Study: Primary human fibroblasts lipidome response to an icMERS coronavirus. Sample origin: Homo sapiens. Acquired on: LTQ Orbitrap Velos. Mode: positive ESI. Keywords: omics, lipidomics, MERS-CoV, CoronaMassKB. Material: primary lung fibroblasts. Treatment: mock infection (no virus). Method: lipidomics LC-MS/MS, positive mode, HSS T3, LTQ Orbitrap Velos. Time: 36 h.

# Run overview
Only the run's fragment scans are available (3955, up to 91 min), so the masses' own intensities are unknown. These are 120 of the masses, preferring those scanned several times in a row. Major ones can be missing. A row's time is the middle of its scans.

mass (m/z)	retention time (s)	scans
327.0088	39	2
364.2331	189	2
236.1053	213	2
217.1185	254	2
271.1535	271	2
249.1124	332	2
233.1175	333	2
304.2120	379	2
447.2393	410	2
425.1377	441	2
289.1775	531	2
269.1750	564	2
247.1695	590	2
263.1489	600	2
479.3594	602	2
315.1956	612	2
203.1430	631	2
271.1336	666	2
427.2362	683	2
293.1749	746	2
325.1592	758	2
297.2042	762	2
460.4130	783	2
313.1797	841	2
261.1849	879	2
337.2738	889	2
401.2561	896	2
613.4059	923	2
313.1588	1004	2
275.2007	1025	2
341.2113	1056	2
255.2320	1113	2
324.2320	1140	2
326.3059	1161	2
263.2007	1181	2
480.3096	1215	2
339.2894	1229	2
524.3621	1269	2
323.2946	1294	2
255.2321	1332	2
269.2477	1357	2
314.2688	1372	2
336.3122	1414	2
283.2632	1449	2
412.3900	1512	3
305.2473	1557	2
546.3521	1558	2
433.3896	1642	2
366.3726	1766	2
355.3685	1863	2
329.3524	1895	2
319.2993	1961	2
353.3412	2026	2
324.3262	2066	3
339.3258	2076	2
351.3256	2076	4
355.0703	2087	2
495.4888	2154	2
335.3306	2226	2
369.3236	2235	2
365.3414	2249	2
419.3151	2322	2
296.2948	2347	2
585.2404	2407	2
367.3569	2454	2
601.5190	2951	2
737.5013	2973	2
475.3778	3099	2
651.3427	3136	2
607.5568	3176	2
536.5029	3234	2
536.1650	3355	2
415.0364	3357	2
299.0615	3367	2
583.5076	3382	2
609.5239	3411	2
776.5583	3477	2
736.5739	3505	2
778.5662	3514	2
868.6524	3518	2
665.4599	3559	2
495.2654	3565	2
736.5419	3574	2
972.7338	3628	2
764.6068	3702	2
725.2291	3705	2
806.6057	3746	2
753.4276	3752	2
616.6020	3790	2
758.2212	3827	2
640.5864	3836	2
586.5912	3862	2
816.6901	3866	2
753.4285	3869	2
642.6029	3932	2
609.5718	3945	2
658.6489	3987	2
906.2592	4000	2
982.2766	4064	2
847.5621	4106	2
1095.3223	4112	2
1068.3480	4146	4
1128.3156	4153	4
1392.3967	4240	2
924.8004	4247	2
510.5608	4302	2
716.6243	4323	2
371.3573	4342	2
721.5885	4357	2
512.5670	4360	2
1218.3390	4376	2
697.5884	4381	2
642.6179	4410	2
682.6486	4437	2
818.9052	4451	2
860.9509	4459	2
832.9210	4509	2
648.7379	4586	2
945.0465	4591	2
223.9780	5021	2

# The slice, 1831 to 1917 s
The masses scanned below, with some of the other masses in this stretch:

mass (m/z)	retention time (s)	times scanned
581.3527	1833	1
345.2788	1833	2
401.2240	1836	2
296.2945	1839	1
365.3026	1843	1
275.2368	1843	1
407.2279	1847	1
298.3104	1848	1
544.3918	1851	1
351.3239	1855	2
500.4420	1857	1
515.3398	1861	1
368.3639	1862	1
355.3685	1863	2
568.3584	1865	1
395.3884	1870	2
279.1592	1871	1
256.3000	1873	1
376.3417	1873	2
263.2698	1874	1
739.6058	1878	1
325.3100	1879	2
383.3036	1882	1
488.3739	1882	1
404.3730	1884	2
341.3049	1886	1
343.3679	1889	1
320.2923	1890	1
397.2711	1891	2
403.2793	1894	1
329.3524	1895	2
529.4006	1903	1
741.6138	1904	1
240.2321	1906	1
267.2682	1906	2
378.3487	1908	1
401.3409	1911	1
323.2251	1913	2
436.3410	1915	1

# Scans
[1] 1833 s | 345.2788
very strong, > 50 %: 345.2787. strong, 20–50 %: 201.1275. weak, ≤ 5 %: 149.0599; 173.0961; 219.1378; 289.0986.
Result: The ion is C23H37O2+. Estimated probability 0.97.
Peaks:
149.0599: C9H9O2+
173.0961: C12H13O+
201.1275: C14H17O+
219.1378: C14H19O2+
345.2787: C23H37O2+ (precursor)

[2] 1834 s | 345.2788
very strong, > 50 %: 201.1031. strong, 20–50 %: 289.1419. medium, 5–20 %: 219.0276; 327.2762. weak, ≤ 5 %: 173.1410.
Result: The ion is C23H37O2+. This scan alone may not settle the call. Some main peaks are unassigned, so the spectrum may be mixed.

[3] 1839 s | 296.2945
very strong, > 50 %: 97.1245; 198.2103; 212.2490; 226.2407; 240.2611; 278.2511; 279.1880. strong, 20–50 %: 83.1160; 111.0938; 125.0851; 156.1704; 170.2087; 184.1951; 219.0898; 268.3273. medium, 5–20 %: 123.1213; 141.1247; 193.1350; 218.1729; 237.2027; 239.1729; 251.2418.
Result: Best ion formula, uncertain: C19H38NO+. Some main peaks are unassigned, so the spectrum may be mixed.

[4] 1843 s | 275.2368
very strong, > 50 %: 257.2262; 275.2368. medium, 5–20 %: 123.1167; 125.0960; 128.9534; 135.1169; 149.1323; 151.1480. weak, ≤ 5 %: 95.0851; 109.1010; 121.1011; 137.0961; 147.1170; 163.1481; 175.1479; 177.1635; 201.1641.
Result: Ion C19H31O+, likely [M+H]+ of C19H30O; structure open. Estimated probability 0.81.
Peaks:
95.0851: C7H11+
109.1010: C8H13+
121.1011: C9H13+
123.1167: C9H15+
125.0960: C8H13O+
135.1169: C10H15+
137.0961: C9H13O+
147.1170: C11H15+
149.1323: C11H17+
151.1480: C11H19+
163.1481: C12H19+
175.1479: C13H19+
177.1635: C13H21+
201.1641: C15H21+
257.2262: C19H29+
275.2368: C19H31O+ (precursor)

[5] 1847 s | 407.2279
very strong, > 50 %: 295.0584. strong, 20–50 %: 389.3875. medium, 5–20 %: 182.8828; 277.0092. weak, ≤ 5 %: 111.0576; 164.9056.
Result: The ion is C20H39O4S2+. This scan alone may not settle the call. Some main peaks are unassigned, so the spectrum may be mixed.

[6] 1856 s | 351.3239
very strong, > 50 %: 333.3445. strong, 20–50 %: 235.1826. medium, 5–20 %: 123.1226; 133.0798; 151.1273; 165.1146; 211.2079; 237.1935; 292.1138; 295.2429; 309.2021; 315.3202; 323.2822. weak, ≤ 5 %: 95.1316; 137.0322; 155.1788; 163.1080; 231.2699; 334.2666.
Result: Best ion formula, uncertain: C23H43O2+. This scan alone may not settle the call. Some main peaks are unassigned, so the spectrum may be mixed.

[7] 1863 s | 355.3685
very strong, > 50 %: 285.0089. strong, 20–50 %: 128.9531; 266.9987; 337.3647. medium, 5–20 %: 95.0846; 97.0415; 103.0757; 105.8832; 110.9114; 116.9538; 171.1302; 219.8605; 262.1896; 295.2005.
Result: Likely siloxane background ion. This scan alone may not settle the call. Estimated probability 0.93.

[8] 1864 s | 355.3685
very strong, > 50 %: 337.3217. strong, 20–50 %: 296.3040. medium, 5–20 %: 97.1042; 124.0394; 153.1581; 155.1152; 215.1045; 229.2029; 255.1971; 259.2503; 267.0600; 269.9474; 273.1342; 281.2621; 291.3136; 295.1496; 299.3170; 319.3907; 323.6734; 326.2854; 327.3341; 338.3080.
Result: Likely siloxane background ion. This scan alone may not settle the call. Estimated probability 0.93.

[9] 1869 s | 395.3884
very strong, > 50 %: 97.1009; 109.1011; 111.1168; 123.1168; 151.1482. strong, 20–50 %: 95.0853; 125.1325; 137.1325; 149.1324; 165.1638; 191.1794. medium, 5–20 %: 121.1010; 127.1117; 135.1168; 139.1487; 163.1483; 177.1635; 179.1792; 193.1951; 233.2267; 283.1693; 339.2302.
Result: Ion C26H51O2+, likely [M+H]+ of C26H50O2; structure open. Estimated probability 0.80.
Peaks:
95.0853: C7H11+
97.1009: C7H13+
109.1011: C8H13+
111.1168: C8H15+
121.1010: C9H13+
123.1168: C9H15+
125.1325: C9H17+
127.1117: C8H15O+
135.1168: C10H15+
137.1325: C10H17+
139.1487: C10H19+
149.1324: C11H17+
151.1482: C11H19+
163.1483: C12H19+
165.1638: C12H21+
177.1635: C13H21+
179.1792: C13H23+
191.1794: C14H23+
193.1951: C14H25+

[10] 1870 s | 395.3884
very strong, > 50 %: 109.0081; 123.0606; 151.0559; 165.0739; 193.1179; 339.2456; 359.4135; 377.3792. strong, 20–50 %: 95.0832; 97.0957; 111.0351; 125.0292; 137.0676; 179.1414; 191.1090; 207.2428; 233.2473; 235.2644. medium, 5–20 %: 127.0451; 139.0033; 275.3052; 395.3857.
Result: Tentatively the lipid FA 26:1 (C26H50O2, [M+H]+). Some main peaks are unassigned, so the spectrum may be mixed.

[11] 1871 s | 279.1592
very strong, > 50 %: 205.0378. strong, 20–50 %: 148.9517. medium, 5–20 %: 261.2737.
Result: The ion is C16H23O4+. This scan alone may not settle the call. Some main peaks are unassigned, so the spectrum may be mixed.

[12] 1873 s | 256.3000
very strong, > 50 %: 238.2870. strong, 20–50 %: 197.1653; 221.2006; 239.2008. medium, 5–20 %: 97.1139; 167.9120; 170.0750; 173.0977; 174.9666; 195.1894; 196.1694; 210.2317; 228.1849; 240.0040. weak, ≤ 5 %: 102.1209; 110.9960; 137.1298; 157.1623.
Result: Best ion formula, uncertain: C17H38N+. Some main peaks are unassigned, so the spectrum may be mixed.

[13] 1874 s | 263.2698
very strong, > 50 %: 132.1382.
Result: Best ion formula, uncertain: C14H35N2O2+. This scan alone may not settle the call. Estimated probability 0.78.
Peaks:
132.1382: C7H18NO+

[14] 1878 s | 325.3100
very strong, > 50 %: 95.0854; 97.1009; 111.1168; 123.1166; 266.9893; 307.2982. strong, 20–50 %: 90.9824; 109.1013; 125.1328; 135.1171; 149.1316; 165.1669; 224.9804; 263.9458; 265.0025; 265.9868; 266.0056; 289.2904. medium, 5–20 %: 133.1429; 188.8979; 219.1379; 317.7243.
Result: Ion C21H41O2+, likely [M+H]+ of C21H40O2; structure open. Estimated probability 0.71.
Peaks:
95.0854: C7H11+
97.1009: C7H13+
109.1013: C8H13+
111.1168: C8H15+
123.1166: C9H15+
125.1328: C9H17+
135.1171: C10H15+
149.1316: C11H17+
307.2982: C21H39O+

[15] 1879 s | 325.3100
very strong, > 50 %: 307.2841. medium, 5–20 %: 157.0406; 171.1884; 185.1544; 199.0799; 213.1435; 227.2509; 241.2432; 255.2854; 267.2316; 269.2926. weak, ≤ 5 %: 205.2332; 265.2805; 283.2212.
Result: The ion is C21H41O2+. This scan alone may not settle the call. Some main peaks are unassigned, so the spectrum may be mixed.

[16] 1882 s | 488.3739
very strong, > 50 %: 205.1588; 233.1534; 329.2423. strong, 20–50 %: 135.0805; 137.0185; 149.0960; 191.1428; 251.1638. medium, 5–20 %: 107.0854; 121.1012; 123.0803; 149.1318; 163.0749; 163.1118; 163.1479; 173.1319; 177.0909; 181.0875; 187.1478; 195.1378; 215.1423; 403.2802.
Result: Ion C30H50NO4+, likely [M+NH4]+ of C30H46O4; structure open. Estimated probability 0.91.
Peaks:
107.0854: C8H11+
121.1012: C9H13+
123.0803: C8H11O+
135.0805: C9H11O+
149.0960: C10H13O+
149.1318: C11H17+
163.0749: C10H11O2+
163.1118: C11H15O+
163.1479: C12H19+
173.1319: C13H17+
177.0909: C11H13O2+
187.1478: C14H19+
191.1428: C13H19O+
195.1378: C12H19O2+
205.1588: C14H21O+
215.1423: C15H19O+
233.1534: C15H21O2+
251.1638: C15H23O3+

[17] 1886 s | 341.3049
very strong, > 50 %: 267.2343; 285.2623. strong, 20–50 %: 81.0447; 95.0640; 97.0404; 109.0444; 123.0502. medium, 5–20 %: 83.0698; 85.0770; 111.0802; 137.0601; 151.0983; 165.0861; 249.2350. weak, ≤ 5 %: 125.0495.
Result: Best ion formula, uncertain: C21H41O3+. This scan alone may not settle the call. Some main peaks are unassigned, so the spectrum may be mixed.

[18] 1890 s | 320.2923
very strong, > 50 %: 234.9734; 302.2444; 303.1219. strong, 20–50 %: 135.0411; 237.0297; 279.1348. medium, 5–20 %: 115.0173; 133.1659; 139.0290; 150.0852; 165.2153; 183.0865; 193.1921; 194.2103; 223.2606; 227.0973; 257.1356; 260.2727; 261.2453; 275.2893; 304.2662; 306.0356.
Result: Best ion formula, uncertain: C19H39NNaO+. This ion alone may not settle the call.

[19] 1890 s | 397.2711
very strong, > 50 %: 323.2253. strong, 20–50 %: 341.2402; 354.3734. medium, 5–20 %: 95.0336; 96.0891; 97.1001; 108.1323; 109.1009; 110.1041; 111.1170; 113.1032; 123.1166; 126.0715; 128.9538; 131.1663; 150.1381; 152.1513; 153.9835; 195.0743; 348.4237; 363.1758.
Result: Small ions: 123.1166 C9H15+, 111.1170 C8H15+, 109.1009 C8H13+.

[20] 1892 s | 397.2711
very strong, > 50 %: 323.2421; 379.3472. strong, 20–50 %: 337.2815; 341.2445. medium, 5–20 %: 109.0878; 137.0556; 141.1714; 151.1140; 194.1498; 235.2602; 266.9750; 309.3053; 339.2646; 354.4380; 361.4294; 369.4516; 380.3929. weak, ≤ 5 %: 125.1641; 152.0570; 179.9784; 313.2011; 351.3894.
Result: Best ion formula, uncertain: C19H42O6P+.

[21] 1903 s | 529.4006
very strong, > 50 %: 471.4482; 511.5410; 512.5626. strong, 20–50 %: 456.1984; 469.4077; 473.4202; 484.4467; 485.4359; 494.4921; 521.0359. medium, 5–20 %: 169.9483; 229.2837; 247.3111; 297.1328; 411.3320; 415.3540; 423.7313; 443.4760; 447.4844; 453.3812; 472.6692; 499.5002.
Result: Best ion formula, uncertain: C32H53N2O4+. This scan alone may not settle the call. Some main peaks are unassigned, so the spectrum may be mixed.

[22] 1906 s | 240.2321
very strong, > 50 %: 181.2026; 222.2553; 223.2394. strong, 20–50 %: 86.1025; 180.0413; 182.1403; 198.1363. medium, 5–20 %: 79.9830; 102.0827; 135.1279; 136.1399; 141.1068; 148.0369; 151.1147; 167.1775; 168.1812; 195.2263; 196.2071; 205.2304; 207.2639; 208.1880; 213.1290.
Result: Best ion formula, uncertain: C15H30NO+. Some main peaks are unassigned, so the spectrum may be mixed.

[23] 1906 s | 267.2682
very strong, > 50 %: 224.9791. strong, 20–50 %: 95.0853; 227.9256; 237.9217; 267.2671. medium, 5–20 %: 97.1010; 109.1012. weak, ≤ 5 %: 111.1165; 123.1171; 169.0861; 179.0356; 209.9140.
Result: Best ion formula, uncertain: C18H35O+. This spectrum alone may not be enough to confirm it. Some main peaks are unassigned, so the spectrum may be mixed.

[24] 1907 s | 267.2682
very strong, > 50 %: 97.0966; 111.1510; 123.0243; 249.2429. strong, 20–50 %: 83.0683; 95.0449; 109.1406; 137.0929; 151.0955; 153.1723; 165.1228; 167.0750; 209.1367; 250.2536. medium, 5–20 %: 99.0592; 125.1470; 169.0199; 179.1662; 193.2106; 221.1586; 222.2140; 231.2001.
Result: Best ion formula, uncertain: C18H35O+. Some main peaks are unassigned, so the spectrum may be mixed.

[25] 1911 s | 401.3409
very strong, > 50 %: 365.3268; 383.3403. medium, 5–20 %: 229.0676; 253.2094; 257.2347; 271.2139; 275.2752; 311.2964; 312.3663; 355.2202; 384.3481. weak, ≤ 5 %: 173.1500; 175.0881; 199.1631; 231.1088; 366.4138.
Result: Best ion formula, uncertain: C27H45O2+. This scan alone may not settle the call. Some main peaks are unassigned, so the spectrum may be mixed.

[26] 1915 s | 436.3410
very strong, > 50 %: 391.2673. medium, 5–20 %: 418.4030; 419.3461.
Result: Best ion formula, uncertain: C26H46NO4+. This scan alone may not settle the call. Some main peaks are unassigned, so the spectrum may be mixed.

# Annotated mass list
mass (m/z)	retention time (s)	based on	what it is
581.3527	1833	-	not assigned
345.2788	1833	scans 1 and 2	C23H37O2+
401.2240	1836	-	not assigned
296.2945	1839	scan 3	tentatively C19H38NO+ (the spectrum may be mixed)
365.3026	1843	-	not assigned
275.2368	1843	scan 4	probably C19H30O [M+H]+
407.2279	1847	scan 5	probably C20H39O4S2+ (the spectrum may be mixed)
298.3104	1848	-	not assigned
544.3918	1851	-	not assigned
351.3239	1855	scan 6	tentatively C23H43O2+ (the spectrum may be mixed)
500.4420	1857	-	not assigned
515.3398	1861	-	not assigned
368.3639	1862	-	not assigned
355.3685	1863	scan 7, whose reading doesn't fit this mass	not assigned
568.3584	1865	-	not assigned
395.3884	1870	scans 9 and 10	tentatively FA 26:1, C26H50O2 [M+H]+ (the spectrum may be mixed)
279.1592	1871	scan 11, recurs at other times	probably C16H23O4+ (the spectrum may be mixed) (perhaps background, or a peak's tail)
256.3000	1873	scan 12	tentatively C17H38N+ (the spectrum may be mixed)
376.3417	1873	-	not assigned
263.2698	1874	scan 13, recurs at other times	tentatively C14H35N2O2+ (perhaps background, or a peak's tail)
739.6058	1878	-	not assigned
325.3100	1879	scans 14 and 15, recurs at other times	probably C21H40O2 [M+H]+ (perhaps background, or a peak's tail)
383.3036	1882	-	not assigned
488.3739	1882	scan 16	probably C30H46O4 [M+NH4]+
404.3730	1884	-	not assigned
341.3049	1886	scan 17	tentatively C21H41O3+ (the spectrum may be mixed)
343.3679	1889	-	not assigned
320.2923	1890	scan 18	tentatively C19H39NNaO+
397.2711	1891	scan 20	tentatively C19H42O6P+
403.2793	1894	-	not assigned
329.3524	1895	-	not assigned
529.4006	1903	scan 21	tentatively C32H53N2O4+ (the spectrum may be mixed)
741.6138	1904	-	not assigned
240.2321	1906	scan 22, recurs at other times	tentatively C15H30NO+ (the spectrum may be mixed) (perhaps background, or a peak's tail)
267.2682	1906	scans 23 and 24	tentatively C18H35O+ (the spectrum may be mixed)
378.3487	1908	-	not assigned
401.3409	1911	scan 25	tentatively C27H45O2+ (the spectrum may be mixed)
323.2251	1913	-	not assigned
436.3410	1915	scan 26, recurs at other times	tentatively C26H46NO4+ (the spectrum may be mixed) (perhaps background, or a peak's tail)